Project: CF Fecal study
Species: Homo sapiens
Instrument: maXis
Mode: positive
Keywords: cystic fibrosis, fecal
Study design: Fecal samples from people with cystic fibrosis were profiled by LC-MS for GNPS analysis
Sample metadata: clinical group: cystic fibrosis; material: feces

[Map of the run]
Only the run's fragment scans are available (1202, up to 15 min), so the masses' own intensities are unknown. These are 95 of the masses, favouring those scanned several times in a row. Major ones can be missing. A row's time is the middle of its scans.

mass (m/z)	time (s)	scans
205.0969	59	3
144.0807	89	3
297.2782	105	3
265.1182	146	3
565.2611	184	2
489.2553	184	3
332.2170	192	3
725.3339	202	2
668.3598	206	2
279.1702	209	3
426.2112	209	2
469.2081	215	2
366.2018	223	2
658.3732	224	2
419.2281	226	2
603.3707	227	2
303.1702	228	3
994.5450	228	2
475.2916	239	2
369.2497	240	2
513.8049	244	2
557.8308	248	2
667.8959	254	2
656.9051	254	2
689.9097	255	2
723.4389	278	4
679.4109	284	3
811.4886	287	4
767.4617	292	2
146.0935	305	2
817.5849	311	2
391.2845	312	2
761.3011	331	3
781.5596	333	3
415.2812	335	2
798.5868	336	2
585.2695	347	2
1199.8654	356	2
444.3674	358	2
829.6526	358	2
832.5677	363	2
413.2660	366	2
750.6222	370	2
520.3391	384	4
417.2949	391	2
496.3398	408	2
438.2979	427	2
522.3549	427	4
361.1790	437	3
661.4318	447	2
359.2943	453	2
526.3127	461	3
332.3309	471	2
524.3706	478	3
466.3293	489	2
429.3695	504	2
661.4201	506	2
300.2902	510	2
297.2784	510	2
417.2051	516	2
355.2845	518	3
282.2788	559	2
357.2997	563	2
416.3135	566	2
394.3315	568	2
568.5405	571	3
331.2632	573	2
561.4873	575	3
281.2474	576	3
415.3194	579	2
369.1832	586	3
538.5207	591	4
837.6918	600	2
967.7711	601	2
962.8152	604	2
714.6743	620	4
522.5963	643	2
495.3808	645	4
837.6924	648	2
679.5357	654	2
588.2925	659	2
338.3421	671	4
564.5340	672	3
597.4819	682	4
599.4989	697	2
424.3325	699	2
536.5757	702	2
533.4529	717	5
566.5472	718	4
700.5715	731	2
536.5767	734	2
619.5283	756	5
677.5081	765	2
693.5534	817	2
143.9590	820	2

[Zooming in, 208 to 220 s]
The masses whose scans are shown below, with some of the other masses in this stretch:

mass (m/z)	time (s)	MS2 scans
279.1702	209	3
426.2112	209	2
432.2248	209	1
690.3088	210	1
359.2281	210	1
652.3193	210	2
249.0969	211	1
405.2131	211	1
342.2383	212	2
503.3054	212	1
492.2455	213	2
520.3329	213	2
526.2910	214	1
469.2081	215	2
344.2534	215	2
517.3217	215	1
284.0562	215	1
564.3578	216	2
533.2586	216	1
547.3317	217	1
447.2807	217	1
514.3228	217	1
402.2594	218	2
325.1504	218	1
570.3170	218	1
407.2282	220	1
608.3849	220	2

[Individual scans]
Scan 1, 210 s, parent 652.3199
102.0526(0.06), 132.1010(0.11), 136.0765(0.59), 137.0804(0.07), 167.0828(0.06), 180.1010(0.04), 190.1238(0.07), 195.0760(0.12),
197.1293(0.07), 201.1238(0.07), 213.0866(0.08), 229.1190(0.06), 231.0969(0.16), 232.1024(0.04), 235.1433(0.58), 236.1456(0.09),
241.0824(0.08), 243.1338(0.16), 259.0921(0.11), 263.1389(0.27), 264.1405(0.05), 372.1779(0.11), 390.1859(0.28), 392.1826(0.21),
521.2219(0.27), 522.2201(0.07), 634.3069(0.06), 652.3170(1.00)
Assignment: C30H46N5O11+; most likely C30H45N5O11 as [M+H]+. No structure assigned.
Structure candidates for C30H45N5O11 [M+H]+, most likely first: CC(C)CC(NC(=O)C(CCC(=O)O)NC(=O)C(CCC(=O)O)NC(=O)C(NC(=O)C(N)Cc1ccc(O)cc1)C(C)C)C(=O)O (in silico) 11% | CCC(C)C(NC(=O)C(CCC(=O)O)NC(=O)C(CCC(=O)O)NC(=O)C(NC(=O)C(N)Cc1ccc(O)cc1)C(C)C)C(=O)O (in silico) 4% | none of these 85%
Assigned peaks: m/z 132.1010 C6H14NO2+ | m/z 136.0765 C8H10NO+ | m/z 180.1010 C10H14NO2+ | m/z 195.0760 C9H11N2O3+ | m/z 197.1293 C10H17N2O2+ | m/z 201.1238 C9H17N2O3+ | m/z 213.0866 C9H13N2O4+ | m/z 229.1190 C10H17N2O4+ | m/z 231.0969 C9H15N2O5+ | m/z 235.1433 C13H19N2O2+ | m/z 241.0824 C10H13N2O5+ | m/z 243.1338 C11H19N2O4+ | m/z 259.0921 C10H15N2O6+ | m/z 263.1389 C14H19N2O3+ | m/z 390.1859 C16H28N3O8+ | m/z 392.1826 C19H26N3O6+ | m/z 521.2219 C24H33N4O9+ | m/z 634.3069 C30H44N5O10+ loss of H2O | m/z 652.3170 C30H46N5O11+ (precursor)

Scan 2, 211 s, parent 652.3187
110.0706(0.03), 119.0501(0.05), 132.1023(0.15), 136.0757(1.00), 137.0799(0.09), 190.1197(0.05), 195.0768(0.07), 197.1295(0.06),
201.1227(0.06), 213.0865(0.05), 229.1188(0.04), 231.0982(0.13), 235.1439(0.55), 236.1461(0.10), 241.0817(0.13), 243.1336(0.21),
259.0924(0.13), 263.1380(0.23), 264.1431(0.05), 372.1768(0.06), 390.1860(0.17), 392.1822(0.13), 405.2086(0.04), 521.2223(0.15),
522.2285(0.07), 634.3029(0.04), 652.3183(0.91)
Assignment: C30H46N5O11+; most likely C30H45N5O11 as [M+H]+. No structure assigned.
Structure candidates for C30H45N5O11 [M+H]+, most likely first: CC(C)CC(NC(=O)C(CCC(=O)O)NC(=O)C(CCC(=O)O)NC(=O)C(NC(=O)C(N)Cc1ccc(O)cc1)C(C)C)C(=O)O (in silico) 11% | CCC(C)C(NC(=O)C(CCC(=O)O)NC(=O)C(CCC(=O)O)NC(=O)C(NC(=O)C(N)Cc1ccc(O)cc1)C(C)C)C(=O)O (in silico) 4% | none of these 85%
Assigned peaks: m/z 132.1023 C6H14NO2+ | m/z 136.0757 C8H10NO+ | m/z 195.0768 C9H11N2O3+ | m/z 197.1295 C10H17N2O2+ | m/z 201.1227 C9H17N2O3+ | m/z 213.0865 C9H13N2O4+ | m/z 231.0982 C9H15N2O5+ | m/z 235.1439 C13H19N2O2+ | m/z 241.0817 C10H13N2O5+ | m/z 243.1336 C11H19N2O4+ | m/z 259.0924 C10H15N2O6+ | m/z 263.1380 C14H19N2O3+ | m/z 372.1768 C16H26N3O7+ | m/z 390.1860 C16H28N3O8+ | m/z 392.1822 C19H26N3O6+ | m/z 521.2223 C24H33N4O9+ | m/z 652.3183 C30H46N5O11+ (precursor)

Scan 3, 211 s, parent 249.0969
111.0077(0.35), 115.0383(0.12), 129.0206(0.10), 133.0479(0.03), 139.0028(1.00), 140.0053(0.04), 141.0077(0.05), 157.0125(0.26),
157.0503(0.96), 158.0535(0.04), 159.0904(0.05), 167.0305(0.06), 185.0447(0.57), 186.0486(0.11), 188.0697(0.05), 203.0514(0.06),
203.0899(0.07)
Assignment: Best ion formula, uncertain: C10H17O7+. This ion alone may not settle the call.
Assigned peaks: m/z 111.0077 C5H3O3+ | m/z 115.0383 C5H7O3+ | m/z 157.0503 C7H9O4+ loss of C3H8O3 | m/z 185.0447 C8H9O5+

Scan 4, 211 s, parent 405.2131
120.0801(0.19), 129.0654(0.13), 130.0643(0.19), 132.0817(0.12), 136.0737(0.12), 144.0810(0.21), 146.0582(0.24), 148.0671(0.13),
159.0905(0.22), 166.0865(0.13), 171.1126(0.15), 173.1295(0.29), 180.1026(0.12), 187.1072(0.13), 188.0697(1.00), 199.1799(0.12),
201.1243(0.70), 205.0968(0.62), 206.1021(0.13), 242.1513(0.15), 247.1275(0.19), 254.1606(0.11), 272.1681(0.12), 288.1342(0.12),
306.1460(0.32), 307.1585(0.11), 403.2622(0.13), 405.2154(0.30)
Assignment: Best ion formula, uncertain: C20H29N4O5+.
Structure candidates for C20H28N4O5 [M+H]+, most likely first: CC(C)C(NC(=O)C(N)C(C)O)C(=O)NC(Cc1c[nH]c2ccccc12)C(=O)O 15% | CC(C)CC(NC(=O)C(N)CO)C(=O)NC(Cc1c[nH]c2ccccc12)C(=O)O 8% | CCC(C)C(NC(=O)C(N)CO)C(=O)NC(Cc1c[nH]c2ccccc12)C(=O)O 7% | none of these 70%
Assigned peaks: m/z 120.0801 C8H10N+ | m/z 129.0654 C5H9N2O2+ | m/z 130.0643 C9H8N+ | m/z 132.0817 C9H10N+ | m/z 144.0810 C10H10N+ | m/z 166.0865 C9H12NO2+ | m/z 171.1126 C8H15N2O2+ | m/z 173.1295 C8H17N2O2+ | m/z 180.1026 C10H14NO2+ | m/z 187.1072 C8H15N2O3+ | m/z 188.0697 C11H10NO2+ | m/z 199.1799 C11H23N2O+ | m/z 201.1243 C9H17N2O3+ | m/z 205.0968 C11H13N2O2+ | m/z 247.1275 C10H19N2O5+ | m/z 288.1342 C15H18N3O3+ | m/z 405.2154 C20H29N4O5+ (precursor)

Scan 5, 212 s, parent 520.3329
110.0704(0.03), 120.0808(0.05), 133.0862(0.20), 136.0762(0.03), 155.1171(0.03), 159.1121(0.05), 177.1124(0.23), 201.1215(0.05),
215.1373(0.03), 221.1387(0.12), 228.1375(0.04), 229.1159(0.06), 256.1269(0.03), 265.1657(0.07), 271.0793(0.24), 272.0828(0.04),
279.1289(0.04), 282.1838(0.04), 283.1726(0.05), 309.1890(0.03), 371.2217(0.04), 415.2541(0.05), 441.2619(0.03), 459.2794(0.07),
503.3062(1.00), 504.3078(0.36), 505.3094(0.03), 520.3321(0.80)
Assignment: Likely undecaethylene glycol, OCCOCCOCCOCCOCCOCCOCCOCCOCCOCCOCCO (C22H46O12, [M+NH4]+).
Structure candidates for C22H46O12 [M+NH4]+, most likely first: undecaethylene glycol, OCCOCCOCCOCCOCCOCCOCCOCCOCCOCCOCCO 79% | none of these 21%
Assigned peaks: m/z 133.0862 C6H13O3+ | m/z 177.1124 C8H17O4+ | m/z 221.1387 C10H21O5+ | m/z 228.1375 C15H18NO+ | m/z 265.1657 C12H25O6+ | m/z 271.0793 C12H15O7+ | m/z 415.2541 C18H39O10+ | m/z 459.2794 C20H43O11+ loss of C2H7NO | m/z 503.3062 C22H47O12+ loss of NH3 | m/z 520.3321 C22H50NO12+ (precursor)

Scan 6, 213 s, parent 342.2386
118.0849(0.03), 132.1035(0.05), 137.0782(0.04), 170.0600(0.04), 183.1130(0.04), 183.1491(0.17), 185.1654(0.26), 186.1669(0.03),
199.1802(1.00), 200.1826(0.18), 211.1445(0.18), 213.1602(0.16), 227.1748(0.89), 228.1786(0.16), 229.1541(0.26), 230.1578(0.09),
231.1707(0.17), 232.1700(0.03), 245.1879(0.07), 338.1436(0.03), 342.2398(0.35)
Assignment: C17H32N3O4+; most likely C17H31N3O4 as [M+H]+. No structure assigned.
Structure candidates for C17H31N3O4 [M+H]+, most likely first: Leu-Leu-Pro, CC(C)CC(N)C(=O)NC(CC(C)C)C(=O)N1CCCC1C(=O)O 7% | Ile-Leu-Pro, CCC(C)C(N)C(=O)NC(CC(C)C)C(=O)N1CCCC1C(=O)O 7% | Ile-Ile-Pro, CCC(C)C(N)C(=O)NC(C(=O)N1CCCC1C(=O)O)C(C)CC 4% | Leu-Ile-Pro, CCC(C)C(NC(=O)C(N)CC(C)C)C(=O)N1CCCC1C(=O)O 4% | none of these 78%
Assigned peaks: m/z 183.1491 C10H19N2O+ | m/z 185.1654 C10H21N2O+ | m/z 199.1802 C11H23N2O+ | m/z 211.1445 C11H19N2O2+ | m/z 213.1602 C11H21N2O2+ | m/z 227.1748 C12H23N2O2+ | m/z 229.1541 C11H21N2O3+ | m/z 231.1707 C11H23N2O3+ | m/z 342.2398 C17H32N3O4+ (precursor)

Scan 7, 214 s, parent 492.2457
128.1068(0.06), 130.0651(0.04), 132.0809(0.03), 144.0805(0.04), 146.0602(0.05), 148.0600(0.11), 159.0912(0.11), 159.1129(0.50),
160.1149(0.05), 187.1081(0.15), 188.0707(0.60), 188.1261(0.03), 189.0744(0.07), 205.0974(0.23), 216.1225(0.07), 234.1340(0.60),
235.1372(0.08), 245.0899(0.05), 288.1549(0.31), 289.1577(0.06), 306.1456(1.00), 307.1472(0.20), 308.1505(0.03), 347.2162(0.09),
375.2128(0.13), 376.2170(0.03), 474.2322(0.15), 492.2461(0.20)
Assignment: C23H34N5O7+; most likely C23H33N5O7 as [M+H]+. No structure assigned.
Structure candidates for C23H33N5O7 [M+H]+, most likely first: CC(C)C(NC(=O)C(N)CO)C(=O)NC(C(=O)NC(Cc1c[nH]c2ccccc12)C(=O)O)C(C)O (in silico) 13% | CC(C)C(NC(=O)C(N)CO)C(=O)NC(CCO)C(=O)NC(Cc1c[nH]c2ccccc12)C(=O)O (in silico) 4% | none of these 83%
Assigned peaks: m/z 128.1068 C7H14NO+ | m/z 130.0651 C9H8N+ | m/z 146.0602 C9H8NO+ | m/z 148.0600 C5H10NO4+ | m/z 159.0912 C10H11N2+ | m/z 159.1129 C7H15N2O2+ | m/z 187.1081 C8H15N2O3+ | m/z 188.0707 C11H10NO2+ | m/z 205.0974 C11H13N2O2+ | m/z 216.1225 C10H18NO4+ | m/z 288.1549 C12H22N3O5+ | m/z 306.1456 C15H20N3O4+ | m/z 375.2128 C17H31N2O7+ | m/z 474.2322 C23H32N5O6+ loss of H2O | m/z 492.2461 C23H34N5O7+ (precursor)

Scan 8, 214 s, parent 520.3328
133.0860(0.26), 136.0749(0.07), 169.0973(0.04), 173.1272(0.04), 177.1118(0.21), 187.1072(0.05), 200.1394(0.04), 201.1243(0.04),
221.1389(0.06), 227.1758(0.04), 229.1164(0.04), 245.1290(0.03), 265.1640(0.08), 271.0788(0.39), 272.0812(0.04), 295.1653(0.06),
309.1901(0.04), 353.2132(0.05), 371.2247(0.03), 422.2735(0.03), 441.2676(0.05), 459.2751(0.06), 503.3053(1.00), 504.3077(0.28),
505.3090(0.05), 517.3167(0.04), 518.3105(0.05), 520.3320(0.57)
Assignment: Ion formula C22H50NO12+; adduct and structure open. This ion alone may not settle the call.
Assigned peaks: m/z 133.0860 C6H13O3+ | m/z 177.1118 C8H17O4+ | m/z 221.1389 C10H21O5+ | m/z 265.1640 C12H25O6+ | m/z 441.2676 C20H41O10+ | m/z 503.3053 C22H47O12+ loss of NH3 | m/z 520.3320 C22H50NO12+ (precursor)

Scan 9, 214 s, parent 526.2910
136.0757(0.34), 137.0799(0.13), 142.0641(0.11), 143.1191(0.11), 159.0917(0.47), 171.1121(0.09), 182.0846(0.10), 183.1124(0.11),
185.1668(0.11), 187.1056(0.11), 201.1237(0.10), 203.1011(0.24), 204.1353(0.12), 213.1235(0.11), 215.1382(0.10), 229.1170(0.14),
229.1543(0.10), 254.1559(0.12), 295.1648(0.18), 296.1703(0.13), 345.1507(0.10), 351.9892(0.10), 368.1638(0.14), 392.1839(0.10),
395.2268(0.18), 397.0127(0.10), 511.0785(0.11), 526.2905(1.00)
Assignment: Fragments with one fitting formula: 159.0917 C10H11N2+. Commonly read as 159.0917 (tryptophan immonium), though other structures fit.

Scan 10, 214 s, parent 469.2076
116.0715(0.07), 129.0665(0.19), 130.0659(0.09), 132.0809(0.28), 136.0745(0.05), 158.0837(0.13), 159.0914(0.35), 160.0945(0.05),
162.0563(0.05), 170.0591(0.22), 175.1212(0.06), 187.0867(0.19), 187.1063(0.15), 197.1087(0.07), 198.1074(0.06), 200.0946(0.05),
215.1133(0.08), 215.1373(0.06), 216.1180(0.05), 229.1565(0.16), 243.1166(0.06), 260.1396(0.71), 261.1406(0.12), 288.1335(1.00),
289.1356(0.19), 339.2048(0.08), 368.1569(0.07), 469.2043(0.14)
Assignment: Tentatively CC(O)C(N)C(=O)NC(Cc1c[nH]c2ccccc12)C(=O)NC(Cc1ccc(O)cc1)C(=O)O or a related isomer (C24H28N4O6, [M+H]+). Likely class: Polypeptides.
Assigned peaks: m/z 116.0715 C5H10NO2+ | m/z 129.0665 C5H9N2O2+ | m/z 130.0659 C9H8N+ | m/z 132.0809 C9H10N+ | m/z 158.0837 C10H10N2+• | m/z 159.0914 C10H11N2+ | m/z 170.0591 C11H8NO+ | m/z 187.0867 C11H11N2O+ | m/z 198.1074 C5H16N3O5+ | m/z 215.1133 C8H15N4O3+ | m/z 229.1565 C14H19N3+• | m/z 243.1166 C19H15+ | m/z 260.1396 C14H18N3O2+ | m/z 288.1335 C15H18N3O3+ | m/z 339.2048 C21H27N2O2+ | m/z 469.2043 C24H29N4O6+ (precursor)

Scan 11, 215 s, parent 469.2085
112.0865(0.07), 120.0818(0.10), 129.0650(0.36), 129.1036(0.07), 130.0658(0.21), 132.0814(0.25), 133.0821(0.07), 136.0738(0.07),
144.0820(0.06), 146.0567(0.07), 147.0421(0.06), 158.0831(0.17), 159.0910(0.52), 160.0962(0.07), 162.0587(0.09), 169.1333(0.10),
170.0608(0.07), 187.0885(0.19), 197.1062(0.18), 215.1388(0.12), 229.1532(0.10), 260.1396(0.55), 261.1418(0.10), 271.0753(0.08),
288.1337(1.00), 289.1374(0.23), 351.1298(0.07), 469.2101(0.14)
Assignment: Tentatively CC(O)C(N)C(=O)NC(Cc1c[nH]c2ccccc12)C(=O)NC(Cc1ccc(O)cc1)C(=O)O or a related isomer (C24H28N4O6, [M+H]+).
Assigned peaks: m/z 112.0865 C5H10N3+ | m/z 129.0650 C5H9N2O2+ | m/z 130.0658 C9H8N+ | m/z 132.0814 C9H10N+ | m/z 146.0567 C4H8N3O3+ | m/z 158.0831 C10H10N2+• | m/z 159.0910 C10H11N2+ | m/z 169.1333 C9H17N2O+ | m/z 170.0608 C11H8NO+ | m/z 197.1062 C13H13N2+ | m/z 215.1388 C10H19N2O3+ | m/z 229.1532 C11H21N2O3+ | m/z 260.1396 C14H18N3O2+ | m/z 288.1337 C15H18N3O3+ | m/z 351.1298 C15H19N4O6+ | m/z 469.2101 C24H29N4O6+ (precursor)

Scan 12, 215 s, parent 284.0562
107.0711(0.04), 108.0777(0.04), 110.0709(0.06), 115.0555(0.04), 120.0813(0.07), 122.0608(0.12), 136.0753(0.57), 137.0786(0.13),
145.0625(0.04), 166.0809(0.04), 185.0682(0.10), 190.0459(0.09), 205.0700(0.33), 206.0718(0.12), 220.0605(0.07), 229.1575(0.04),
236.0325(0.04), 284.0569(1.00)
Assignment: [M+H]+ of C10H12F3NO3S; best candidate, uncertain: Cc1c(OCC(F)(F)F)ccnc1CS(C)(=O)=O.
Structure candidates for C10H12F3NO3S [M+H]+, most likely first: Cc1c(OCC(F)(F)F)ccnc1CS(C)(=O)=O 52% | Cc1c(OCC(F)(F)F)ccnc1CS(=O)CO 8% | none of these 40%
Assigned peaks: m/z 107.0711 C4H11O3+ | m/z 115.0555 C6H8FO+ | m/z 136.0753 C8H10NO+ | m/z 205.0700 C9H10F3NO+• | m/z 284.0569 C10H13F3NO3S+ (precursor)

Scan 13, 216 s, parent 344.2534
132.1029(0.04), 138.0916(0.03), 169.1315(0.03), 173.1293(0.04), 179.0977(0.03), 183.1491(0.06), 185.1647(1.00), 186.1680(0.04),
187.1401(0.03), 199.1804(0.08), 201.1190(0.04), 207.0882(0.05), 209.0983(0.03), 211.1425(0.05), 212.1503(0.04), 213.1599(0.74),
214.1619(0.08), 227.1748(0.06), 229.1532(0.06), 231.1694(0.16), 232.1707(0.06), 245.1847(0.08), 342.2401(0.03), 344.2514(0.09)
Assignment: Tentatively Ile-Val-Leu, CCC(C)C(N)C(=O)NC(C(=O)NC(CC(C)C)C(=O)O)C(C)C or a related isomer (C17H33N3O4, [M+H]+).
Assigned peaks: m/z 183.1491 C10H19N2O+ | m/z 185.1647 C10H21N2O+ | m/z 199.1804 C11H23N2O+ | m/z 213.1599 C11H21N2O2+ | m/z 227.1748 C12H23N2O2+ | m/z 229.1532 C11H21N2O3+ | m/z 231.1694 C11H23N2O3+ | m/z 245.1847 C12H25N2O3+ loss of C5H9NO | m/z 344.2514 C17H34N3O4+ (precursor)

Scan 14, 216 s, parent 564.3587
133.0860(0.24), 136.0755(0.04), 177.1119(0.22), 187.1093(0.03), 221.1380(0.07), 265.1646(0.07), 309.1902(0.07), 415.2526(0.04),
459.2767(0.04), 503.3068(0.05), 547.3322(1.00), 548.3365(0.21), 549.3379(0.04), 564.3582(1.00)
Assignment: Likely dodecaethylene glycol, OCCOCCOCCOCCOCCOCCOCCOCCOCCOCCOCCOCCO (C24H50O13, [M+NH4]+).
Structure candidates for C24H50O13 [M+NH4]+, most likely first: dodecaethylene glycol, OCCOCCOCCOCCOCCOCCOCCOCCOCCOCCOCCOCCO 79% | none of these 21%
Assigned peaks: m/z 133.0860 C6H13O3+ | m/z 177.1119 C8H17O4+ | m/z 221.1380 C10H21O5+ | m/z 265.1646 C12H25O6+ | m/z 309.1902 C14H29O7+ | m/z 503.3068 C22H47O12+ loss of C2H7NO | m/z 547.3322 C24H51O13+ loss of NH3 | m/z 564.3582 C24H54NO13+ (precursor)

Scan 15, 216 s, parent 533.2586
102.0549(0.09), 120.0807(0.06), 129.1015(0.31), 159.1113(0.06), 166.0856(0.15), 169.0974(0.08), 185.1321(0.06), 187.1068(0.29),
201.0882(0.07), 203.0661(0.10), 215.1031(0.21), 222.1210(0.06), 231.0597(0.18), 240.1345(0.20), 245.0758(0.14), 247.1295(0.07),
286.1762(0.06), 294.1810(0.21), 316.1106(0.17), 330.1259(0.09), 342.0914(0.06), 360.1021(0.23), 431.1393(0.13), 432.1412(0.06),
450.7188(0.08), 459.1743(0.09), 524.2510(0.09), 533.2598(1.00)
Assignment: Fragments with one fitting formula: 120.0807 C8H10N+, 102.0549 C4H8NO2+. Commonly read as 120.0807 (phenylalanine immonium), though other structures fit.

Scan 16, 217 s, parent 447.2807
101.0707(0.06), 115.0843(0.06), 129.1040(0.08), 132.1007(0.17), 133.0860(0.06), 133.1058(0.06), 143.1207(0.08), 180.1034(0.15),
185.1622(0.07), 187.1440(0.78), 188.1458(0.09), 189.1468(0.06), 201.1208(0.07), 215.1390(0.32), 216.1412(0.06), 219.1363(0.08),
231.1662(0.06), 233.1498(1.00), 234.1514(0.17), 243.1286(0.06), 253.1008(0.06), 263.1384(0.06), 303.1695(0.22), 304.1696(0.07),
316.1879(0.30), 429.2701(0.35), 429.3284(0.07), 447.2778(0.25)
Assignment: Best ion formula, uncertain: C20H39N4O7+.
Assigned peaks: m/z 101.0707 C4H9N2O+ | m/z 133.0860 C6H13O3+ | m/z 187.1440 C9H19N2O2+ | m/z 215.1390 C10H19N2O3+ | m/z 233.1498 C10H21N2O4+ | m/z 243.1286 C6H19N4O6+ | m/z 303.1695 C17H23N2O3+ | m/z 429.2701 C20H37N4O6+ loss of H2O | m/z 447.2778 C20H39N4O7+ (precursor)

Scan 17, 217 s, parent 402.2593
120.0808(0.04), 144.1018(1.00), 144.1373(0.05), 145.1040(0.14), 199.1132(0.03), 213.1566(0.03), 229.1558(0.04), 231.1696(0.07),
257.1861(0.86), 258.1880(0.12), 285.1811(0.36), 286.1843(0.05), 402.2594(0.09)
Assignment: C19H36N3O6+; most likely C19H35N3O6 as [M+H]+. No structure assigned.
Assigned peaks: m/z 120.0808 C8H10N+ | m/z 144.1018 C7H14NO2+ | m/z 144.1373 C8H18NO+ | m/z 229.1558 C11H21N2O3+ | m/z 231.1696 C11H23N2O3+ | m/z 257.1861 C13H25N2O3+ | m/z 285.1811 C14H25N2O4+ | m/z 402.2594 C19H36N3O6+ (precursor)

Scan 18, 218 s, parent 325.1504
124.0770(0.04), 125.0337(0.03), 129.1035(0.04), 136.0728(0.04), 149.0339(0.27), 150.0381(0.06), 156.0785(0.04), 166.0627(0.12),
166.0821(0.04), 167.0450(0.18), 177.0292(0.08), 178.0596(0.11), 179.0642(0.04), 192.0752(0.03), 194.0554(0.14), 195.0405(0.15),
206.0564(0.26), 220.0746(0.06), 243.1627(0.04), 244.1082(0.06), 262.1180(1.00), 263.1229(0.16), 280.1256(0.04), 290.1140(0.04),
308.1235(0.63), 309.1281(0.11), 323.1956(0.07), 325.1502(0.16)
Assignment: Ion formula C14H21N4O5+; adduct and structure open.
Assigned peaks: m/z 149.0339 C7H5N2O2+ | m/z 166.0627 C9H10O3+• | m/z 167.0450 C7H7N2O3+ | m/z 177.0292 C8H5N2O3+ | m/z 194.0554 C8H8N3O3+ | m/z 195.0405 C8H7N2O4+ | m/z 206.0564 C9H8N3O3+ | m/z 244.1082 C13H14N3O2+ | m/z 262.1180 C13H16N3O3+ loss of CH5NO2 | m/z 308.1235 C14H18N3O5+ loss of NH3 | m/z 325.1502 C14H21N4O5+ (precursor)

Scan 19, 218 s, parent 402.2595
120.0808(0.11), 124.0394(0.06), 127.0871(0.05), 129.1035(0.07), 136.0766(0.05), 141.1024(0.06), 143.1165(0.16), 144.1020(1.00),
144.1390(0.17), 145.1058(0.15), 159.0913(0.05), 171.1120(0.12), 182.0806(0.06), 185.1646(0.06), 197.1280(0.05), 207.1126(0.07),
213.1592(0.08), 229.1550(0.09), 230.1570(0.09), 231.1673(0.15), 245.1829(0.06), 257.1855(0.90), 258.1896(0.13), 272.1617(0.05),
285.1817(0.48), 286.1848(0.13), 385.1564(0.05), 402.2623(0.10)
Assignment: C19H36N3O6+; most likely C19H35N3O6 as [M+H]+. No structure assigned.
Assigned peaks: m/z 120.0808 C8H10N+ | m/z 124.0394 C6H6NO2+ | m/z 127.0871 C6H11N2O+ | m/z 136.0766 C8H10NO+ | m/z 141.1024 C7H13N2O+ | m/z 144.1020 C7H14NO2+ | m/z 144.1390 C8H18NO+ | m/z 159.0913 C10H11N2+ | m/z 171.1120 C8H15N2O2+ | m/z 182.0806 C9H12NO3+ | m/z 185.1646 C10H21N2O+ | m/z 197.1280 C10H17N2O2+ | m/z 207.1126 C11H15N2O2+ | m/z 213.1592 C11H21N2O2+ | m/z 229.1550 C11H21N2O3+ | m/z 257.1855 C13H25N2O3+ | m/z 285.1817 C14H25N2O4+

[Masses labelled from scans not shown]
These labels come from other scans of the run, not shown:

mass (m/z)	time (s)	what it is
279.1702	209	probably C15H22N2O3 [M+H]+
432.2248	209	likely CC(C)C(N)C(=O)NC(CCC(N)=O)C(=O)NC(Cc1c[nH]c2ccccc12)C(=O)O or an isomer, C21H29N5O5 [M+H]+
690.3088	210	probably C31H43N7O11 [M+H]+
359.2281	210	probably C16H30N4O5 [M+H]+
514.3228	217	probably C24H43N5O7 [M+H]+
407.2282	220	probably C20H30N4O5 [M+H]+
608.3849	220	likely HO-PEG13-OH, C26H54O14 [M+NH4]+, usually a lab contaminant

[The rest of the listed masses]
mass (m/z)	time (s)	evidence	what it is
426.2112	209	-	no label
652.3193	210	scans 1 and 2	probably C30H45N5O11 [M+H]+
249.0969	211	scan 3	tentatively C10H17O7+
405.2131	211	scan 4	tentatively C20H29N4O5+
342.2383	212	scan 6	probably C17H31N3O4 [M+H]+
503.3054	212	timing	probably [M+H]+ of the molecule that gives 520.3329 (likely undecaethylene glycol), usually a lab contaminant
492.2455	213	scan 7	probably C23H33N5O7 [M+H]+
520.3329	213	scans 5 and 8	likely undecaethylene glycol, C22H46O12 [M+NH4]+, usually a lab contaminant
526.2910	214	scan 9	no label
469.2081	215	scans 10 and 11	tentatively CC(O)C(N)C(=O)NC(Cc1c[nH]c2ccccc12)C(=O)NC(Cc1ccc(O)cc1)C(=O)O or an isomer, C24H28N4O6 [M+H]+
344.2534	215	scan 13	tentatively Ile-Val-Leu or an isomer, C17H33N3O4 [M+H]+
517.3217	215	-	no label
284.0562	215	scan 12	tentatively Cc1c(OCC(F)(F)F)ccnc1CS(C)(=O)=O, C10H12F3NO3S [M+H]+
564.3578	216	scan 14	likely dodecaethylene glycol, C24H50O13 [M+NH4]+, usually a lab contaminant
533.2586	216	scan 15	no label
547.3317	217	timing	probably [M+H]+ of the molecule that gives 564.3578 (likely dodecaethylene glycol), usually a lab contaminant
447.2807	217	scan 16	tentatively C20H39N4O7+
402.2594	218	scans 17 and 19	probably C19H35N3O6 [M+H]+
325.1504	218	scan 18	C14H21N4O5+
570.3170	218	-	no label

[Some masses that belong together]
- At 213 s, 2 masses probably come from one molecule, likely undecaethylene glycol (C22H46O12), usually a lab contaminant: 520.3329 [M+NH4]+ and 503.3054 [M+H]+.
- At 216 s, 2 masses probably come from one molecule, likely dodecaethylene glycol (C24H50O13), usually a lab contaminant: 564.3578 [M+NH4]+ and 547.3317 [M+H]+.